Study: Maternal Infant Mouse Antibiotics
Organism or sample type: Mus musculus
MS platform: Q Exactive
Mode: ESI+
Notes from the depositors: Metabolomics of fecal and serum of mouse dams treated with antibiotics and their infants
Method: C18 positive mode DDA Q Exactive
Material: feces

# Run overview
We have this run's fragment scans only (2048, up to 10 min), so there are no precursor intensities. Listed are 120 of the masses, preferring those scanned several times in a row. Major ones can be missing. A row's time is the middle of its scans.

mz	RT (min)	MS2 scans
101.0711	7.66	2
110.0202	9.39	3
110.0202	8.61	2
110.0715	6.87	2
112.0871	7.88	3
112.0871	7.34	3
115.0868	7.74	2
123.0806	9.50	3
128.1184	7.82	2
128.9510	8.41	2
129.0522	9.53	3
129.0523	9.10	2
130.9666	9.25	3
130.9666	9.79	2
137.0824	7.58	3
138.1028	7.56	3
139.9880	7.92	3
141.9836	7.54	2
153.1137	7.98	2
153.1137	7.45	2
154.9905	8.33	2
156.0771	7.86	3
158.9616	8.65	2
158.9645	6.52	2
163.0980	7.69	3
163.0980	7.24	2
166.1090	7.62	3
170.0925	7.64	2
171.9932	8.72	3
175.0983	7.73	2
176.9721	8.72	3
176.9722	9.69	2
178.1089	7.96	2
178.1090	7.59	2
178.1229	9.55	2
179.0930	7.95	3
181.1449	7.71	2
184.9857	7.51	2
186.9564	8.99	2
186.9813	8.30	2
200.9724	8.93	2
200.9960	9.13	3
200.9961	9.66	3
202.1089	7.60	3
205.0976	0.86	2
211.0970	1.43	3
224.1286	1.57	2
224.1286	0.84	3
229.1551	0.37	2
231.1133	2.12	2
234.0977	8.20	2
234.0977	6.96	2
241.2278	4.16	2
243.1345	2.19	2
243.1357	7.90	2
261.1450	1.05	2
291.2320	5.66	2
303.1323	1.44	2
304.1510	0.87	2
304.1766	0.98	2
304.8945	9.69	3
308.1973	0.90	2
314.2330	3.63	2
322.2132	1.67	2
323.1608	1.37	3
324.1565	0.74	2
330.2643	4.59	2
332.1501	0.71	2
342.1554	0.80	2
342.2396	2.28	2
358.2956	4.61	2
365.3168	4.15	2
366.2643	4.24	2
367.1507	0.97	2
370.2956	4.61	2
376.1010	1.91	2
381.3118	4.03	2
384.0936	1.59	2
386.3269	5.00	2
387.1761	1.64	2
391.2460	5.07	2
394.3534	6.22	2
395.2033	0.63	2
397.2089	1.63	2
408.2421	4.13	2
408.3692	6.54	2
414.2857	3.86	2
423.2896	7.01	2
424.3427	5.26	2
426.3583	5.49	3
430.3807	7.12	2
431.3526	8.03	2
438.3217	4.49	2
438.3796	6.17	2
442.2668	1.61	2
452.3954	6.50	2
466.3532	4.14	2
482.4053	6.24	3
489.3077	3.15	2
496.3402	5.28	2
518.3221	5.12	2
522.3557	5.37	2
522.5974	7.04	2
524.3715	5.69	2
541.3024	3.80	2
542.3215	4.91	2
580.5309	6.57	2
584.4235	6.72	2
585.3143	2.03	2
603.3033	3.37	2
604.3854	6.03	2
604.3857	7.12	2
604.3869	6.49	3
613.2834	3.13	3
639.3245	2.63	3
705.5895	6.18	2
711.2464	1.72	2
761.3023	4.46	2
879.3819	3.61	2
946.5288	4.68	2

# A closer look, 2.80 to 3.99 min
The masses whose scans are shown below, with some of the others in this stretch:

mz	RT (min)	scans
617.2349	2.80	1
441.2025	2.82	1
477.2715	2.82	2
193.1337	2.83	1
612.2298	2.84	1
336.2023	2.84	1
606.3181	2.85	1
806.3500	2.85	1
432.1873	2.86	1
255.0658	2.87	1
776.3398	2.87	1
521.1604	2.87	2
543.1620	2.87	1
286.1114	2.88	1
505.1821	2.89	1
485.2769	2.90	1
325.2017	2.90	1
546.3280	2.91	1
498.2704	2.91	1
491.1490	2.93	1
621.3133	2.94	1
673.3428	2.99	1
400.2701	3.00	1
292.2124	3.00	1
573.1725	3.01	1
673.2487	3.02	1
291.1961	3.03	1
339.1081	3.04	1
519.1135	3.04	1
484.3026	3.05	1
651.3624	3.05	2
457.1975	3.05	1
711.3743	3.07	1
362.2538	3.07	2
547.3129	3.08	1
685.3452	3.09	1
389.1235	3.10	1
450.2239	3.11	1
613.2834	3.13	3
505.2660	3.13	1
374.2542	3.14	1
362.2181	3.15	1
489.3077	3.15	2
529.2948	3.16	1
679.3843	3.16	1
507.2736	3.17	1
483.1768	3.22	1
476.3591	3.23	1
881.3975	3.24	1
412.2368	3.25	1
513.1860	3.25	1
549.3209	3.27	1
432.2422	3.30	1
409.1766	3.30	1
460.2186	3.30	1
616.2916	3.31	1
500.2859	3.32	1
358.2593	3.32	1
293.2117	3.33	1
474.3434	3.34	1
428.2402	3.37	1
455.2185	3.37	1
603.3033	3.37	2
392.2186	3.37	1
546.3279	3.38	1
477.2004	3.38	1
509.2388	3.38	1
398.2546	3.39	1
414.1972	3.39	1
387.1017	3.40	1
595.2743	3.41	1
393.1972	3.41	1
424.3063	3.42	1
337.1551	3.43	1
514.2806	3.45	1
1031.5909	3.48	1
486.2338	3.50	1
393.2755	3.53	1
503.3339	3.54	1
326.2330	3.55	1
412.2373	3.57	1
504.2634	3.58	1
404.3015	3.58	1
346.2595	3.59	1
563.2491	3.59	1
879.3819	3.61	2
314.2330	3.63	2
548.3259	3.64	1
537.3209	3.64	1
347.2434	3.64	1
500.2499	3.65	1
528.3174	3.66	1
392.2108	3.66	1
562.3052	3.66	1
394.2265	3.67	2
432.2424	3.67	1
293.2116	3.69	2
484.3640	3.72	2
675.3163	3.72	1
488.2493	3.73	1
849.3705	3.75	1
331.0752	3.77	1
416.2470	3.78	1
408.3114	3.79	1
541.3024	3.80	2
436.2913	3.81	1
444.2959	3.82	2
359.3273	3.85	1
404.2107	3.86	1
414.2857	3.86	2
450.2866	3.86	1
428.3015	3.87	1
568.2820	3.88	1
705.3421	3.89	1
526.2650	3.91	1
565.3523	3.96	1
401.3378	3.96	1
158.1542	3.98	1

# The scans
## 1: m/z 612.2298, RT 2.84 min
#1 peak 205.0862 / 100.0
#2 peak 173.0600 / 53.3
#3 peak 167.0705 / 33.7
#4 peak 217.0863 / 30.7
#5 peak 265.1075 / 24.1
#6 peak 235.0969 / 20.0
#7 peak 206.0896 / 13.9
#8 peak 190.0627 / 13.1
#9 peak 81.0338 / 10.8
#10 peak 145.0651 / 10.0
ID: C28H38NO14+; most likely C28H34O14 as [M+NH4]+. No structure assigned.
Ranked candidates for C28H34O14 [M+NH4]+: COc1cc(C2OCC3C(c4cc(OC)c(OC5OC(C(=O)O)C(O)C(O)C5O)c(OC)c4)OCC23)cc(OC)c1O (in silico) 10%; none of these 90%
Peak formulas, by exact mass: 265.1075 = C14H17O5+; 235.0969 = C13H15O4+; 217.0863 = C13H13O3+; 205.0862 = C12H13O3+; 190.0627 = C11H10O3+•; 173.0600 = C11H9O2+; 167.0705 = C9H11O3+; 145.0651 = C10H9O+; 81.0338 = C5H5O+

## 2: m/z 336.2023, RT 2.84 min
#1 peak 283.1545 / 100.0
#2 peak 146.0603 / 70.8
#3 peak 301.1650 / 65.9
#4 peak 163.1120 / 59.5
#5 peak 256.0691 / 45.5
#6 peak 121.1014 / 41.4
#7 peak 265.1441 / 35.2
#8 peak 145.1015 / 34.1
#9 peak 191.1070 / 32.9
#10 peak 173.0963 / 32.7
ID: Ion formula C15H30NO7+; adduct and structure open.
Peak formulas, by exact mass: 301.1650 = C15H25O6+ (H2O + NH3 lost); 283.1545 = C15H23O5+ (2 H2O + NH3 lost); 265.1441 = C15H21O4+; 191.1070 = C12H15O2+; 173.0963 = C12H13O+; 163.1120 = C11H15O+; 145.1015 = C11H13+; 121.1014 = C9H13+

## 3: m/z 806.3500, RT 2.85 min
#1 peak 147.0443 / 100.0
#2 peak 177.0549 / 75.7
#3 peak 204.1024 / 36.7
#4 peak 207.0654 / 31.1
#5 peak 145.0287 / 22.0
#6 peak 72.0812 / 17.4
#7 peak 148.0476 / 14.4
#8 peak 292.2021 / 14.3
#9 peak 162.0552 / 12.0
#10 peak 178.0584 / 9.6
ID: C42H52N3O13+; most likely C42H51N3O13 as [M+H]+. No structure assigned.
Peak formulas, by exact mass: 292.2021 = C16H26N3O2+; 207.0654 = C11H11O4+; 204.1024 = C12H14NO2+; 177.0549 = C10H9O3+; 162.0552 = C9H8NO2+; 147.0443 = C9H7O2+; 145.0287 = C9H5O2+; 72.0812 = C4H10N+

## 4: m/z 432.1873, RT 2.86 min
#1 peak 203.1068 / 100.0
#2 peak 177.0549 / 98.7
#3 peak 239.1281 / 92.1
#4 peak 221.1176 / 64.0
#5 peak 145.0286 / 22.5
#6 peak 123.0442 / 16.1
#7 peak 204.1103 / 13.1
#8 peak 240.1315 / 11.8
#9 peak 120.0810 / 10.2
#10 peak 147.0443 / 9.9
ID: C19H30NO10+; most likely C19H26O10 as [M+NH4]+. No structure assigned.
Peak formulas, by exact mass: 239.1281 = C13H19O4+; 221.1176 = C13H17O3+; 203.1068 = C13H15O2+; 177.0549 = C10H9O3+; 147.0443 = C9H7O2+; 145.0286 = C9H5O2+; 123.0442 = C7H7O2+

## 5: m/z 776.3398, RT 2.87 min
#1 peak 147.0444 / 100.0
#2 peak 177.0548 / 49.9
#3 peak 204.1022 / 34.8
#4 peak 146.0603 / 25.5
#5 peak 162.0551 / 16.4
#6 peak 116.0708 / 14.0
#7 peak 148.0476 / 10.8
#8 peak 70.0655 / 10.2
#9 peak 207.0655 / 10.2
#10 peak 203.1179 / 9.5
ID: C41H50N3O12+; most likely C41H49N3O12 as [M+H]+. No structure assigned.
Peak formulas, by exact mass: 207.0655 = C11H11O4+; 204.1022 = C12H14NO2+; 203.1179 = C12H15N2O+; 177.0548 = C10H9O3+; 162.0551 = C9H8NO2+; 147.0444 = C9H7O2+; 146.0603 = C9H8NO+; 116.0708 = C5H10NO2+; 70.0655 = C4H8N+

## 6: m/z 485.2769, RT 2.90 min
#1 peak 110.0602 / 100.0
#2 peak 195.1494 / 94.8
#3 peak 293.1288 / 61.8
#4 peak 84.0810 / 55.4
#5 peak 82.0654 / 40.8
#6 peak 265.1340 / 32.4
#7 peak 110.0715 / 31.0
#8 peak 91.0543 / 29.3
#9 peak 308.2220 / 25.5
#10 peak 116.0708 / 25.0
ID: Best ion formula, uncertain: C26H37N4O5+. This ion alone may not settle the call.
Peak formulas, by exact mass: 308.2220 = C18H30NO3+; 293.1288 = C18H17N2O2+; 265.1340 = C17H17N2O+; 195.1494 = C11H19N2O+; 116.0708 = C5H10NO2+; 110.0715 = C5H8N3+; 110.0602 = C6H8NO+; 91.0543 = C7H7+; 84.0810 = C5H10N+; 82.0654 = C5H8N+

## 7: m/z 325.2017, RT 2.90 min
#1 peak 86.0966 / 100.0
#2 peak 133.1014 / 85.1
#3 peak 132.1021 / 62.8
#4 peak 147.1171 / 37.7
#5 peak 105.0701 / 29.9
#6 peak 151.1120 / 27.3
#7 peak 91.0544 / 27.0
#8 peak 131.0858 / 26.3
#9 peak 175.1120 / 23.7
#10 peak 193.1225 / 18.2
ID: By mass alone: 151.1120 C10H15O+, 147.1171 C11H15+, 133.1014 C10H13+, 132.1021 C6H14NO2+, 131.0858 C10H11+, 105.0701 C8H9+, 91.0544 C7H7+, 86.0966 C5H12N+. No formula scored well. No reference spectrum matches.

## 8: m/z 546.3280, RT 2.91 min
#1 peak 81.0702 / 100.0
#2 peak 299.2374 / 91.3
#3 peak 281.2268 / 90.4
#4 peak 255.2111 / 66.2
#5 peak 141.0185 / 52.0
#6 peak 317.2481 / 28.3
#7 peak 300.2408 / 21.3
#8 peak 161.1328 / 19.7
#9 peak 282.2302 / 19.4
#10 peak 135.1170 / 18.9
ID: C27H48NO10+; most likely C27H44O10 as [M+NH4]+. No structure assigned.
Peak formulas, by exact mass: 317.2481 = C21H33O2+; 299.2374 = C21H31O+; 281.2268 = C21H29+; 255.2111 = C19H27+; 161.1328 = C12H17+; 141.0185 = C6H5O4+; 135.1170 = C10H15+; 81.0702 = C6H9+

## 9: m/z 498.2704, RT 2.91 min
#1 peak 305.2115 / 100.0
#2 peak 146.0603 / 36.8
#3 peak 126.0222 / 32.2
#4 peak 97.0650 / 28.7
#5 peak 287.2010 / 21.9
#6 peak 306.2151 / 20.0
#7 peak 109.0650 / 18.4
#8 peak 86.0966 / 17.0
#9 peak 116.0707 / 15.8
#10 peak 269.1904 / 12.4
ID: Ion formula C25H40NO9+; adduct and structure open.
Peak formulas, by exact mass: 305.2115 = C19H29O3+; 287.2010 = C19H27O2+; 269.1904 = C19H25O+; 109.0650 = C7H9O+; 97.0650 = C6H9O+

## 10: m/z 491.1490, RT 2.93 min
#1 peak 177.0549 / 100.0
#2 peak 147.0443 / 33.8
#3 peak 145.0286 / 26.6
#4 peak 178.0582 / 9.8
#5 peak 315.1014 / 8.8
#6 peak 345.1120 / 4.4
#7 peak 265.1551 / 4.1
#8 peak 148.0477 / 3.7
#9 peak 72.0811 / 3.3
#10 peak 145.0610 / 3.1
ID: C23H27N2O8S+; most likely C23H26N2O8S as [M+H]+. No structure assigned.
Ranked candidates for C23H26N2O8S [M+H]+: COc1cc(C=CC(=O)NCCCCNC(=O)C=Cc2ccc(OS(=O)(=O)O)cc2)ccc1O (in silico) 17%; COc1cc(C=CC(=O)N(CCCCN)C(=O)C=Cc2ccc(OS(=O)(=O)O)cc2)ccc1O (in silico) 3%; none of these 80%
Peak formulas, by exact mass: 265.1551 = C14H21N2O3+; 177.0549 = C10H9O3+; 147.0443 = C9H7O2+; 145.0286 = C9H5O2+

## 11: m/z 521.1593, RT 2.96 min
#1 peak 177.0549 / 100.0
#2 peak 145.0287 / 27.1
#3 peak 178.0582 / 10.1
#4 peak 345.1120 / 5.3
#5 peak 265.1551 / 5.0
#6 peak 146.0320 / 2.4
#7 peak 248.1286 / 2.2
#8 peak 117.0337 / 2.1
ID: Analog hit: Diferuloyl putrescine | COc1cc(C=CC(=O)NCCCCNC(=O)C=Cc2ccc(O)c(OC)c2)ccc1O | [M+H]+ | delta +79.9568 | +O3S. Likely C24H28N2O9S, observed as [M+H]+. The formula is firmer than the structure.
Peak formulas, by exact mass: 265.1551 = C14H21N2O3+; 248.1286 = C14H18NO3+; 177.0549 = C10H9O3+; 145.0287 = C9H5O2+; 117.0337 = C8H5O+

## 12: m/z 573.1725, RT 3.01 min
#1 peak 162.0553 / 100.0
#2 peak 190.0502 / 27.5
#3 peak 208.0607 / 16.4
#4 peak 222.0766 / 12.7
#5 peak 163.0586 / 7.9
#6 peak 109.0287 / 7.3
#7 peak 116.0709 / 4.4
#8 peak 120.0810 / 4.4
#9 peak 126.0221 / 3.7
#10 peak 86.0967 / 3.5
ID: By mass alone: 109.0287 C6H5O2+. Tentative formulas, best first: C27H29N2O12+, score 0.40. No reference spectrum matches.

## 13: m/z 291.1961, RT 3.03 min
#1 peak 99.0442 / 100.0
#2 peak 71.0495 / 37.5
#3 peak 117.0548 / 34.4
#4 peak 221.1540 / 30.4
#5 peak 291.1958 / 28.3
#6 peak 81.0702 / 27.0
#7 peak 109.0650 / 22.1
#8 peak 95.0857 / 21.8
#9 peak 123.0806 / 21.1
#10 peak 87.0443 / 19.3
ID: Ion formula C18H27O3+; adduct and structure open.
Peak formulas, by exact mass: 291.1958 = C18H27O3+ (precursor); 221.1540 = C14H21O2+ (C4H6O lost); 123.0806 = C8H11O+; 117.0548 = C5H9O3+; 109.0650 = C7H9O+; 99.0442 = C5H7O2+; 95.0857 = C7H11+; 87.0443 = C4H7O2+; 81.0702 = C6H9+; 71.0495 = C4H7O+

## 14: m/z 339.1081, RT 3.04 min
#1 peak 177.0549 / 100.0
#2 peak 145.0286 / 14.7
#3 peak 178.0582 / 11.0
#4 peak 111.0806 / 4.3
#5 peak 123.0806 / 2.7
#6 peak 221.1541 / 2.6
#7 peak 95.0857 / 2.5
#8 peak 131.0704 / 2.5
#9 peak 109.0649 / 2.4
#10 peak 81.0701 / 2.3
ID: Ion formula C16H19O8+; adduct and structure open.
Peak formulas, by exact mass: 177.0549 = C10H9O3+; 145.0286 = C9H5O2+; 111.0806 = C7H11O+

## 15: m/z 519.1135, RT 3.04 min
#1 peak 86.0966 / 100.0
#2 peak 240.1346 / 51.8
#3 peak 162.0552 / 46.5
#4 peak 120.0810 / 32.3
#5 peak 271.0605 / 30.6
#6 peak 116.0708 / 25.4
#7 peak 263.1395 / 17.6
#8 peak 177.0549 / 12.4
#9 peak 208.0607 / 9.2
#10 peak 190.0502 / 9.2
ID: By mass alone: 120.0810 C8H10N+, 116.0708 C5H10NO2+, 86.0966 C5H12N+. No formula scored well. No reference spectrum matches.

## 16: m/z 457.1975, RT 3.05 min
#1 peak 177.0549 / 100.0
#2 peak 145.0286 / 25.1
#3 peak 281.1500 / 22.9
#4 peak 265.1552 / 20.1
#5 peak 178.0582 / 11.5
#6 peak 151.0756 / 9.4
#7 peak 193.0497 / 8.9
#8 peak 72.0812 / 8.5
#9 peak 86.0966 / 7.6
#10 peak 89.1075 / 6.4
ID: C24H29N2O7+; most likely C24H28N2O7 as [M+H]+. No structure assigned. Likely class: Cinnamic acids and derivatives.
Peak formulas, by exact mass: 281.1500 = C14H21N2O4+; 265.1552 = C14H21N2O3+; 193.0497 = C10H9O4+; 177.0549 = C10H9O3+; 151.0756 = C9H11O2+; 145.0286 = C9H5O2+; 89.1075 = C4H13N2+; 86.0966 = C5H12N+; 72.0812 = C4H10N+

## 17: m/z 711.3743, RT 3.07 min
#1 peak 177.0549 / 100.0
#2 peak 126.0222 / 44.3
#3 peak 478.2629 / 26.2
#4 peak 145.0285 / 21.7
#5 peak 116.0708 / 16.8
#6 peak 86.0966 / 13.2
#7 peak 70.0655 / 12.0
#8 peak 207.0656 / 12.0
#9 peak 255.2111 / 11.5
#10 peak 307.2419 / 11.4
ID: By mass alone: 116.0708 C5H10NO2+, 86.0966 C5H12N+, 70.0655 C4H8N+. No formula scored well. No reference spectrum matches.

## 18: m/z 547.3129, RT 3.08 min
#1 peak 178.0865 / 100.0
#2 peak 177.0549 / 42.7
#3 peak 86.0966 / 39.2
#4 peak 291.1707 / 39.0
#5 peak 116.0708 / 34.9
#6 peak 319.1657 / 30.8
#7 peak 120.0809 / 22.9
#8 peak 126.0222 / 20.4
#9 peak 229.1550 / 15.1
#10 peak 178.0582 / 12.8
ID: C28H43N4O7+; most likely C28H42N4O7 as [M+H]+. No structure assigned.
Peak formulas, by exact mass: 319.1657 = C17H23N2O4+; 291.1707 = C16H23N2O3+; 229.1550 = C11H21N2O3+; 178.0865 = C10H12NO2+; 177.0549 = C10H9O3+; 120.0809 = C8H10N+; 116.0708 = C5H10NO2+; 86.0966 = C5H12N+

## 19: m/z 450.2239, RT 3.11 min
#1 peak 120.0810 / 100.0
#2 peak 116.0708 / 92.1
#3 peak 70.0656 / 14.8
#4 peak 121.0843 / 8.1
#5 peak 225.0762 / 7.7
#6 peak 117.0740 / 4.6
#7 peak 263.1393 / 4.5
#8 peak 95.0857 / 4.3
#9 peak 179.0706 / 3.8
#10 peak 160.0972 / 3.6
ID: C22H32N3O7+; most likely C22H31N3O7 as [M+H]+. No structure assigned.
Peak formulas, by exact mass: 263.1393 = C14H19N2O3+; 225.0762 = C11H13O5+; 120.0810 = C8H10N+; 116.0708 = C5H10NO2+; 95.0857 = C7H11+; 70.0656 = C4H8N+

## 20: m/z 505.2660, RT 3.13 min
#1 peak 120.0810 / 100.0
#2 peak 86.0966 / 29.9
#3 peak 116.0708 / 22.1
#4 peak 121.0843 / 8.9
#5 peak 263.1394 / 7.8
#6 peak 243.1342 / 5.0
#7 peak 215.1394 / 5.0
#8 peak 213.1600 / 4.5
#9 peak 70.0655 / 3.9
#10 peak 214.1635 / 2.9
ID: Ion formula C25H37N4O7+; adduct and structure open. Likely class: Carboxylic acids and derivatives.
Peak formulas, by exact mass: 263.1394 = C14H19N2O3+; 243.1342 = C11H19N2O4+; 215.1394 = C10H19N2O3+; 213.1600 = C11H21N2O2+; 120.0810 = C8H10N+; 116.0708 = C5H10NO2+; 86.0966 = C5H12N+

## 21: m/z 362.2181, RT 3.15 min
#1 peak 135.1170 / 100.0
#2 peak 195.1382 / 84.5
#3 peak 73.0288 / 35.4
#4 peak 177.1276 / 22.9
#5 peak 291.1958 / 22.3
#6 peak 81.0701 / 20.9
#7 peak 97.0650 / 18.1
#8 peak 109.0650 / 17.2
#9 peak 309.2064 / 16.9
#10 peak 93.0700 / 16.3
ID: C17H32NO7+; most likely C17H28O7 as [M+NH4]+. No structure assigned.
Ranked candidates for C17H28O7 [M+NH4]+: CCC=CCC1C(CC(=O)O)CCC1OC1OCC(O)C(O)C1O (in silico) 12%; none of these 88%
Peak formulas, by exact mass: 195.1382 = C12H19O2+; 177.1276 = C12H17O+; 135.1170 = C10H15+; 109.0650 = C7H9O+; 97.0650 = C6H9O+; 93.0700 = C7H9+; 81.0701 = C6H9+; 73.0288 = C3H5O2+

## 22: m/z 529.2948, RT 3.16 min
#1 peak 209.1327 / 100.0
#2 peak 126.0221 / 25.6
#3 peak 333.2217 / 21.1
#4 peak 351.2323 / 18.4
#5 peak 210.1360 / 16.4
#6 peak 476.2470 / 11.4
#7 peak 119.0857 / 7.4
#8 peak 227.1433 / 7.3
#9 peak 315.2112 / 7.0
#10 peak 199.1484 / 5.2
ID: C26H45N2O7S+; most likely C26H41NO7S as [M+NH4]+. No structure assigned.
Peak formulas, by exact mass: 476.2470 = C26H38NO5S+ (2 H2O + NH3 lost); 227.1433 = C16H19O+; 199.1484 = C15H19+; 126.0221 = C2H8NO3S+; 119.0857 = C9H11+

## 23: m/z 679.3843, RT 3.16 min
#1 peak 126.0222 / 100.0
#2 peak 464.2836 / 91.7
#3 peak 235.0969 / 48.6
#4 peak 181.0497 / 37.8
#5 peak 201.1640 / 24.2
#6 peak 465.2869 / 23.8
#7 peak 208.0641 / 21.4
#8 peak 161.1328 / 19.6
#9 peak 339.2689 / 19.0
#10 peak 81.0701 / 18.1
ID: C32H59N2O11S+; most likely C32H55NO11S as [M+NH4]+. No structure assigned.
Ranked candidates for C32H55NO11S [M+NH4]+: CC(CCC(=O)NCCS(=O)(=O)O)C1CCC2C3C(O)CC4CC(OC5OC(CO)C(O)C(O)C5O)CCC4(C)C3CCC12C (in silico) 9%; CC(CCC(=O)NCCS(=O)(=O)O)C1CCC2C3C(OC4OC(CO)C(O)C(O)C4O)CC4CC(O)CCC4(C)C3CCC12C (in silico) 3%; none of these 88%
Peak formulas, by exact mass: 339.2689 = C24H35O+; 235.0969 = C13H15O4+; 208.0641 = C7H14NO4S+; 201.1640 = C15H21+; 181.0497 = C9H9O4+; 161.1328 = C12H17+; 126.0222 = C2H8NO3S+; 81.0701 = C6H9+

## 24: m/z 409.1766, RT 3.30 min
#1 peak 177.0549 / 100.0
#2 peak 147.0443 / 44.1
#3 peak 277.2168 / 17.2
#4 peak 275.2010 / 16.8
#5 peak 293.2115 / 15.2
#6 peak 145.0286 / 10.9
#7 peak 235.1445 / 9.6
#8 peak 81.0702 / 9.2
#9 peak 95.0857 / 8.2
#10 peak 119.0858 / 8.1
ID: C23H25N2O5+; most likely C23H24N2O5 as [M+H]+. No structure assigned.
Peak formulas, by exact mass: 235.1445 = C13H19N2O2+; 177.0549 = C10H9O3+; 147.0443 = C9H7O2+; 145.0286 = C9H5O2+; 119.0858 = C9H11+; 95.0857 = C7H11+; 81.0702 = C6H9+

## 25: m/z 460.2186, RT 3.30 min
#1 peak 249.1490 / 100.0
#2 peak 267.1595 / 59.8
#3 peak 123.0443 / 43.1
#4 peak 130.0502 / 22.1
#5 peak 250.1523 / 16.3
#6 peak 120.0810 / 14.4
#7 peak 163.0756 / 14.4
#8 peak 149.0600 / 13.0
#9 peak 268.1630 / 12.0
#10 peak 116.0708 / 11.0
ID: Ion formula C21H34NO10+; adduct and structure open.
Peak formulas, by exact mass: 267.1595 = C15H23O4+; 249.1490 = C15H21O3+; 163.0756 = C10H11O2+; 149.0600 = C9H9O2+; 123.0443 = C7H7O2+

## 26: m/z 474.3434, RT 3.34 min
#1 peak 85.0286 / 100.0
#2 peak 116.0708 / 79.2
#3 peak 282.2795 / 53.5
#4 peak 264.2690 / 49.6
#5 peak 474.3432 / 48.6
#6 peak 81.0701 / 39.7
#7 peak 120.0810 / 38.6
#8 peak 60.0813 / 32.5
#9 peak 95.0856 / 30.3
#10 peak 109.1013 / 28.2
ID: Tentative formulas, best first: C25H48NO7+, score 0.87. Assuming C25H48NO7+: fragment formulas: 282.2795 C18H36NO+, 264.2690 C18H34N+, 109.1013 C8H13+, 95.0856 C7H11+, 85.0286 C4H5O2+, 81.0701 C6H9+. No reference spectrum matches.

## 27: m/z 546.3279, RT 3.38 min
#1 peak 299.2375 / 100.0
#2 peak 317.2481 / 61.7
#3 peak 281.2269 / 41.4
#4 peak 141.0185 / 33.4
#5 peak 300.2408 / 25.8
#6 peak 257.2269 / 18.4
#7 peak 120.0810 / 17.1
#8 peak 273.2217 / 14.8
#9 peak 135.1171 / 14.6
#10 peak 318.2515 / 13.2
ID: C27H48NO10+; most likely C27H44O10 as [M+NH4]+. No structure assigned.
Peak formulas, by exact mass: 317.2481 = C21H33O2+; 299.2375 = C21H31O+; 281.2269 = C21H29+; 273.2217 = C19H29O+; 257.2269 = C19H29+; 141.0185 = C6H5O4+; 135.1171 = C10H15+

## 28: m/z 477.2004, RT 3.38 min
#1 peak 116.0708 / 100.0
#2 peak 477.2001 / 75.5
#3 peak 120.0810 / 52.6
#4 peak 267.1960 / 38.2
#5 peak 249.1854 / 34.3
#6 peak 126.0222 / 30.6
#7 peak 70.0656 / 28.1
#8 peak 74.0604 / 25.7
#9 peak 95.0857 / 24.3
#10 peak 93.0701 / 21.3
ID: C25H30N2NaO6+; most likely C25H30N2O6 as [M+Na]+. No structure assigned. This ion alone may not settle the call.
Peak formulas, by exact mass: 477.2001 = C25H30N2NaO6+ (precursor); 249.1854 = C16H25O2+; 120.0810 = C8H10N+; 116.0708 = C5H10NO2+; 95.0857 = C7H11+; 93.0701 = C7H9+; 74.0604 = C3H8NO+; 70.0656 = C4H8N+

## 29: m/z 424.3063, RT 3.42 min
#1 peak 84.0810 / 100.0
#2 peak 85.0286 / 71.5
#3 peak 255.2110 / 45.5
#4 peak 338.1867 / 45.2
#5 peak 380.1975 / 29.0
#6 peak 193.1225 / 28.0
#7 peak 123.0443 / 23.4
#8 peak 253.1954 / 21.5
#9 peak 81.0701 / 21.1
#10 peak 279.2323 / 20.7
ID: [M+H]+ of CAR 17:3;O, C24H41NO5 (rule-based lipid annotation).
Peak formulas, by exact mass: 279.2323 = C18H31O2+; 193.1225 = C12H17O2+; 123.0443 = C7H7O2+; 85.0286 = C4H5O2+; 84.0810 = C5H10N+; 81.0701 = C6H9+

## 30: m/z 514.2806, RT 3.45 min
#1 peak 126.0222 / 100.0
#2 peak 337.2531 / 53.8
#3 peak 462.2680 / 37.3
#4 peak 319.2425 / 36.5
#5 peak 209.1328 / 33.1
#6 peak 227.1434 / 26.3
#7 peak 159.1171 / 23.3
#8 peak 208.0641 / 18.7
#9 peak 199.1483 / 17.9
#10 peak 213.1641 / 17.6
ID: Ion C28H35F3N5O+; neutral C28H34F3N5O, RDBE 13; structure open.
Peak formulas, by exact mass: 462.2680 = C27H33FN5O+ (CH2F2 lost); 337.2531 = C24H33O+; 319.2425 = C24H31+; 227.1434 = C16H19O+; 213.1641 = C16H21+; 209.1328 = C16H17+; 208.0641 = C8H7FN5O+; 199.1483 = C15H19+; 159.1171 = C12H15+

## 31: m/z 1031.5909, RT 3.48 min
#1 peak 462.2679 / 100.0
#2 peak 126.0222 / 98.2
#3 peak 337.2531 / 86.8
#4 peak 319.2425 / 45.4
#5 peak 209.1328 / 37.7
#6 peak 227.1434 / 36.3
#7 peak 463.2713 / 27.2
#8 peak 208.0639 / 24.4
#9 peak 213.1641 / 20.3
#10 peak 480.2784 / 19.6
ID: Ion formula C52H91N2O14S2+; adduct and structure open.
Peak formulas, by exact mass: 480.2784 = C26H42NO5S+; 462.2679 = C26H40NO4S+; 227.1434 = C16H19O+; 213.1641 = C16H21+; 208.0639 = C7H14NO4S+; 126.0222 = C2H8NO3S+

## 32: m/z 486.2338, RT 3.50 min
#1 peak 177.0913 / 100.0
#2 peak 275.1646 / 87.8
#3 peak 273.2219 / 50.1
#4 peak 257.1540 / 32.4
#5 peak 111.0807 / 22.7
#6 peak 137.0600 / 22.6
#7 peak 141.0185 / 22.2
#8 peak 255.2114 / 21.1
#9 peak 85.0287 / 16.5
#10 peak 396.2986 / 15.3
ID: C23H36NO10+; most likely C23H32O10 as [M+NH4]+. No structure assigned.
Peak formulas, by exact mass: 275.1646 = C17H23O3+; 273.2219 = C19H29O+; 257.1540 = C17H21O2+; 255.2114 = C19H27+; 177.0913 = C11H13O2+; 141.0185 = C6H5O4+; 137.0600 = C8H9O2+; 111.0807 = C7H11O+; 85.0287 = C4H5O2+

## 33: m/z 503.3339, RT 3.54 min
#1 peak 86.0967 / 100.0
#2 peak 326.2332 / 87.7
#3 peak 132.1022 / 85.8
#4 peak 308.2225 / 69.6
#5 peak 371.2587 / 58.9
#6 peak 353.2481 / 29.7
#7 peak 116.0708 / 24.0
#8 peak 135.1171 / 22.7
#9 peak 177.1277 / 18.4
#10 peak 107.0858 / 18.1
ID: By mass alone: 135.1171 C10H15+, 132.1022 C6H14NO2+, 116.0708 C5H10NO2+, 107.0858 C8H11+, 86.0967 C5H12N+. Tentative formulas, best first: C25H47N2O8+, score 0.43. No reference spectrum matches.

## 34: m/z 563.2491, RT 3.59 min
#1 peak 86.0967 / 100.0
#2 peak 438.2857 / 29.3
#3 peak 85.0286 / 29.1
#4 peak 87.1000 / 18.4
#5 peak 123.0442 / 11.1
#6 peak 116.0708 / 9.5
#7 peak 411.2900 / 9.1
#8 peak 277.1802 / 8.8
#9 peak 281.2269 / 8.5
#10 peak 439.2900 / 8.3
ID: By mass alone: 123.0442 C7H7O2+, 116.0708 C5H10NO2+, 86.0967 C5H12N+, 85.0286 C4H5O2+. No formula scored well. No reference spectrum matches.

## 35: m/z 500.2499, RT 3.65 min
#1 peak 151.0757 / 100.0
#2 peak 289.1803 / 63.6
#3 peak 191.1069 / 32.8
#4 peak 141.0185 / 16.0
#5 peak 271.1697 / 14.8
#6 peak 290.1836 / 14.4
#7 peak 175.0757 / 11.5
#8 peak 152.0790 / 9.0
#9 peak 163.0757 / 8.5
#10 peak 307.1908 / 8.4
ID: C24H38NO10+; most likely C24H34O10 as [M+NH4]+. No structure assigned.
Peak formulas, by exact mass: 307.1908 = C18H27O4+; 289.1803 = C18H25O3+; 271.1697 = C18H23O2+; 191.1069 = C12H15O2+; 175.0757 = C11H11O2+; 163.0757 = C10H11O2+; 151.0757 = C9H11O2+; 141.0185 = C6H5O4+

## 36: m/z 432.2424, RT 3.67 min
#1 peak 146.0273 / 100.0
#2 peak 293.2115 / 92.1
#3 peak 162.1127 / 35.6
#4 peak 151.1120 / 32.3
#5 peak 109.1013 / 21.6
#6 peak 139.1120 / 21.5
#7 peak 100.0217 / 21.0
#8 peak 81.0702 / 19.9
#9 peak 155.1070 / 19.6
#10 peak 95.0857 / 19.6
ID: Ion C21H38NO6S+; neutral C21H37NO6S, RDBE 4; structure open.
Peak formulas, by exact mass: 293.2115 = C18H29O3+; 162.1127 = C7H16NO3+; 155.1070 = C9H15O2+; 151.1120 = C10H15O+; 146.0273 = C5H8NO2S+; 139.1120 = C9H15O+; 109.1013 = C8H13+; 100.0217 = C4H6NS+; 95.0857 = C7H11+; 81.0702 = C6H9+

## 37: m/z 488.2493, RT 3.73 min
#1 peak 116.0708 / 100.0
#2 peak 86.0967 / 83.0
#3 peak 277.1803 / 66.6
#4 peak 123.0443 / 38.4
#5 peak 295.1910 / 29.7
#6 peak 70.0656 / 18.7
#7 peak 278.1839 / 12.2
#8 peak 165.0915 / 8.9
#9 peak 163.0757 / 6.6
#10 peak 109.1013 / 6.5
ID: Ion formula C23H38NO10+; adduct and structure open.
Peak formulas, by exact mass: 295.1910 = C17H27O4+; 277.1803 = C17H25O3+; 165.0915 = C10H13O2+; 163.0757 = C10H11O2+; 123.0443 = C7H7O2+; 109.1013 = C8H13+

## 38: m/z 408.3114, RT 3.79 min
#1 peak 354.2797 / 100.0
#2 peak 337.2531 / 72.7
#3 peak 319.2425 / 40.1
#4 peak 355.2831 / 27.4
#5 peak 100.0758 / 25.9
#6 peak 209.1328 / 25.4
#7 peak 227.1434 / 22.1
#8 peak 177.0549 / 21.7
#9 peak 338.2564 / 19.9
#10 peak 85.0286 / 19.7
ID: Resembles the [M+H]+ spectrum of glycocholic acid (CC(CCC(=O)NCC(=O)O)C1CCC2C3C(O)CC4CC(O)CCC4(C)C3CC(O)C12C, m/z 466.3163); the precursor differs by -C2H2O2. Formula C24H41NO4, [M+H]+. Treat the relationship as a lead only.
Peak formulas, by exact mass: 354.2797 = C24H36NO+ (3 H2O lost); 337.2531 = C24H33O+; 319.2425 = C24H31+; 209.1328 = C16H17+; 100.0758 = C5H10NO+

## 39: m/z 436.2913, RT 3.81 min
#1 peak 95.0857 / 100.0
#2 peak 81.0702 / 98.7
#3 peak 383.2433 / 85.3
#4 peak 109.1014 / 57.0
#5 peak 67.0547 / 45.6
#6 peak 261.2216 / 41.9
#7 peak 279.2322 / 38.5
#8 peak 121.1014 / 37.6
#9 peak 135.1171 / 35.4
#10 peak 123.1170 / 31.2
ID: C21H42NO8+; most likely C21H38O8 as [M+NH4]+. No structure assigned.
Peak formulas, by exact mass: 383.2433 = C21H35O6+ (2 H2O + NH3 lost); 279.2322 = C18H31O2+; 261.2216 = C18H29O+; 135.1171 = C10H15+; 123.1170 = C9H15+; 121.1014 = C9H13+; 109.1014 = C8H13+; 95.0857 = C7H11+; 81.0702 = C6H9+; 67.0547 = C5H7+

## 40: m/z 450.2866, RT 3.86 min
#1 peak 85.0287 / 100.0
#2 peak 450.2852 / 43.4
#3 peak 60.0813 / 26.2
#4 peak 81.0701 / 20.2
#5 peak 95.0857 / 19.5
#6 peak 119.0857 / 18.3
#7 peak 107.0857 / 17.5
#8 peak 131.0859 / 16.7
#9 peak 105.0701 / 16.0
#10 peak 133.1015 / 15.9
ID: Tentatively the lipid CAR 18:5;O2 (C25H39NO6, [M+H]+).
Peak formulas, by exact mass: 450.2852 = C25H40NO6+ (precursor); 133.1015 = C10H13+; 131.0859 = C10H11+; 119.0857 = C9H11+; 107.0857 = C8H11+; 105.0701 = C8H9+; 95.0857 = C7H11+; 85.0287 = C4H5O2+; 81.0701 = C6H9+; 60.0813 = C3H10N+

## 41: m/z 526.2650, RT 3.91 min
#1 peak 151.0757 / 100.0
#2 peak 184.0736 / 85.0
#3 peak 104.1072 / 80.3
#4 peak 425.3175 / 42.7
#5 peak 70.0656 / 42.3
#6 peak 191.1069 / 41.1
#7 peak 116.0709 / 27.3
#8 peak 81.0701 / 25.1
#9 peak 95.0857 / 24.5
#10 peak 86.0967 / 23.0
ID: Tentative formulas, best first: C26H40NO10+, score 0.81. Assuming C26H40NO10+: fragment formulas: 191.1069 C12H15O2+, 151.0757 C9H11O2+, 95.0857 C7H11+, 81.0701 C6H9+. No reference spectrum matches.

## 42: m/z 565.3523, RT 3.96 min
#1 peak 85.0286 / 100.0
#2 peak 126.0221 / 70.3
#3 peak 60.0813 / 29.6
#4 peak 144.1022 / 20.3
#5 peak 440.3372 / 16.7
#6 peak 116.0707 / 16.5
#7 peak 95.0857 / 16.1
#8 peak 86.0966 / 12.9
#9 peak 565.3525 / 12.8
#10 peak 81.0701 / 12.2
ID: C27H53N2O8S+; most likely C27H52N2O8S as [M+H]+. No structure assigned.
Ranked candidates for C27H52N2O8S [M+H]+: C[N+](C)(C)CC(CC(=O)[O-])OC(=O)CCCCCCCCCCCCCCCCC(=O)NCCS(=O)(=O)O (in silico) 22%; none of these 78%
Peak formulas, by exact mass: 565.3525 = C27H53N2O8S+ (precursor); 440.3372 = C25H46NO5+; 144.1022 = C7H14NO2+; 126.0221 = C2H8NO3S+; 116.0707 = C5H10NO2+; 95.0857 = C7H11+; 86.0966 = C5H12N+; 85.0286 = C4H5O2+; 81.0701 = C6H9+; 60.0813 = C3H10N+

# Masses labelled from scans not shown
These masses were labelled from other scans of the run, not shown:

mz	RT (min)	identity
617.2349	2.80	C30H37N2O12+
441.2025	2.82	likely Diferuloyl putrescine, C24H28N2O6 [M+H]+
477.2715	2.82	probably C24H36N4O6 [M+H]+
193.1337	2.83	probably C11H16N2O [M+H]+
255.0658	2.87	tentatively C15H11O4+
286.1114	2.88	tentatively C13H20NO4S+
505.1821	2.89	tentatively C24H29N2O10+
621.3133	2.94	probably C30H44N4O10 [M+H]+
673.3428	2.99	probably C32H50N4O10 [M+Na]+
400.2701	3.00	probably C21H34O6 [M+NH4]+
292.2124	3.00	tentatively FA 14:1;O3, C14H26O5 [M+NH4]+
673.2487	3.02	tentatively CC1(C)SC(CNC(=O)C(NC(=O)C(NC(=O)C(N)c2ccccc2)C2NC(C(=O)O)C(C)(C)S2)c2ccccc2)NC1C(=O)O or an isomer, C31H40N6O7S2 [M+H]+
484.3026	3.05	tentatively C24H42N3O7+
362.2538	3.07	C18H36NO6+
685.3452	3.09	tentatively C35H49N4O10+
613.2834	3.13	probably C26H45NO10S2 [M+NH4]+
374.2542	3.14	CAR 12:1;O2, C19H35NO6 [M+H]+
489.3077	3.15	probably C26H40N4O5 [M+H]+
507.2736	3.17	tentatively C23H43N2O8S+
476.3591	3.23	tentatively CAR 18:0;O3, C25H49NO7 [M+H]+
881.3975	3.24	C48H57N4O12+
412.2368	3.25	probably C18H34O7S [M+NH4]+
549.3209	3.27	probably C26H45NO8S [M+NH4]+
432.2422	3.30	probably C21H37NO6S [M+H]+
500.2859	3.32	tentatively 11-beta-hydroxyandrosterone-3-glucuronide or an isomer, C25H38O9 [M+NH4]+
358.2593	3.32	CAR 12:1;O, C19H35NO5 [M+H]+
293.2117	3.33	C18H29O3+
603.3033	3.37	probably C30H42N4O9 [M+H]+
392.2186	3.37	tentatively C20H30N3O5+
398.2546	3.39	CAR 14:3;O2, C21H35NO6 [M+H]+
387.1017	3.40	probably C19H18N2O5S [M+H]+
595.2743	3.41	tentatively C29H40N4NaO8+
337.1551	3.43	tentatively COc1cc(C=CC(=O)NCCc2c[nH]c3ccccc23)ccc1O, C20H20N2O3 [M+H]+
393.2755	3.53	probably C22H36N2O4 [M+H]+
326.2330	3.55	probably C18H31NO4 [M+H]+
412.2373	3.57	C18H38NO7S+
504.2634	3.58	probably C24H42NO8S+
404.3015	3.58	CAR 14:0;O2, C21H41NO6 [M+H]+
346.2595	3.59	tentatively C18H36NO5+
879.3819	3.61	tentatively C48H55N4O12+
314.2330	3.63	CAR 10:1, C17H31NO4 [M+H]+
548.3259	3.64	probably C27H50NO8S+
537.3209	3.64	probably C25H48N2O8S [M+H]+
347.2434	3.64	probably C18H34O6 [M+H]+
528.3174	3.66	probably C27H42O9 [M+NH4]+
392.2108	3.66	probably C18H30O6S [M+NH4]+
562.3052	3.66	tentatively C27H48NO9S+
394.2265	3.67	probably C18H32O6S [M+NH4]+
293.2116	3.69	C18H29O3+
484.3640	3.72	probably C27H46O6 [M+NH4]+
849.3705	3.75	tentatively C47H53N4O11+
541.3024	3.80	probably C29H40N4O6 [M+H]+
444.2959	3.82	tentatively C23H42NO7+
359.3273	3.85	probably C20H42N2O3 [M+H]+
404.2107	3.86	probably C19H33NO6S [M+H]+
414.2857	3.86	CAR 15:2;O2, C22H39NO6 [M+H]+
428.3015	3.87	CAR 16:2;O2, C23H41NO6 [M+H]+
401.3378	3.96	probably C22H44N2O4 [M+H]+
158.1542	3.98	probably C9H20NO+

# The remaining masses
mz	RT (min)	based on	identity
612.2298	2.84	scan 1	probably C28H34O14 [M+NH4]+
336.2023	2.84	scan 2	C15H30NO7+
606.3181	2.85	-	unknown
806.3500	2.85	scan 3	probably C42H51N3O13 [M+H]+
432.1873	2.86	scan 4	probably C19H26O10 [M+NH4]+
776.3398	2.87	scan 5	probably C41H49N3O12 [M+H]+
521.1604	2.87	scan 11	probably C24H28N2O9S [M+H]+
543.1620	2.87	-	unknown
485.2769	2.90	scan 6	tentatively C26H37N4O5+
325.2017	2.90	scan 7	unknown
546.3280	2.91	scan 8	probably C27H44O10 [M+NH4]+
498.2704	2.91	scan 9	C25H40NO9+
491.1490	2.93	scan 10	probably C23H26N2O8S [M+H]+
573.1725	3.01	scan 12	unknown
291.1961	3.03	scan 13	C18H27O3+
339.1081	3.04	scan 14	C16H19O8+
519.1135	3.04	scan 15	unknown
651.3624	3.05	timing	probably [M+H]+ of the molecule that gives 673.3428 (C32H50N4O10)
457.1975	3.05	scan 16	probably C24H28N2O7 [M+H]+
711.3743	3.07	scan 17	unknown
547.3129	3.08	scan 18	probably C28H42N4O7 [M+H]+
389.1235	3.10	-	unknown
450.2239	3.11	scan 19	probably C22H31N3O7 [M+H]+
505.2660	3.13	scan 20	C25H37N4O7+
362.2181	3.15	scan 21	probably C17H28O7 [M+NH4]+
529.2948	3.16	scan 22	probably C26H41NO7S [M+NH4]+
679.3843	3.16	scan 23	probably C32H55NO11S [M+NH4]+
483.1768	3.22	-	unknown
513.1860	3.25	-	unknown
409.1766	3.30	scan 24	probably C23H24N2O5 [M+H]+
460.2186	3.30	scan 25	C21H34NO10+
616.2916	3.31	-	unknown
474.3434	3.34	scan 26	unknown
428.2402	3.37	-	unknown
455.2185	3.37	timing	probably [M+H]+ of the molecule that gives 477.2004 (C25H30N2O6)
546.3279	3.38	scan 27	probably C27H44O10 [M+NH4]+
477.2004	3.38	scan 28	probably C25H30N2O6 [M+Na]+
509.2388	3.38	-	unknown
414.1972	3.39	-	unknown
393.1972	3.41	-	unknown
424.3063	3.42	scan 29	CAR 17:3;O, C24H41NO5 [M+H]+
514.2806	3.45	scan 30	C28H35F3N5O+
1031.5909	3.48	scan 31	C52H91N2O14S2+
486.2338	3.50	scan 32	probably C23H32O10 [M+NH4]+
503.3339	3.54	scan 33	unknown
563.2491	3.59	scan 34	unknown
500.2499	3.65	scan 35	probably C24H34O10 [M+NH4]+
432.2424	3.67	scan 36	C21H38NO6S+
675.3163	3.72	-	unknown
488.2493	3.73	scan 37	C23H38NO10+
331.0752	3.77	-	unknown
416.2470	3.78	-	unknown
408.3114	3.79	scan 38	probably C24H41NO4 [M+H]+
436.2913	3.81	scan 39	probably C21H38O8 [M+NH4]+
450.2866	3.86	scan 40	tentatively CAR 18:5;O2, C25H39NO6 [M+H]+
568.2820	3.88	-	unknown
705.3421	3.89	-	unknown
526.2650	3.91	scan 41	unknown
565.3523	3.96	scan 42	probably C27H52N2O8S [M+H]+

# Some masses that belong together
- At 2.99 min, 2 masses probably come from one molecule, C32H50N4O10: 673.3428 [M+Na]+ and 651.3624 [M+H]+.
- At 3.38 min, 2 masses probably come from one molecule, C25H30N2O6: 477.2004 [M+Na]+ and 455.2185 [M+H]+.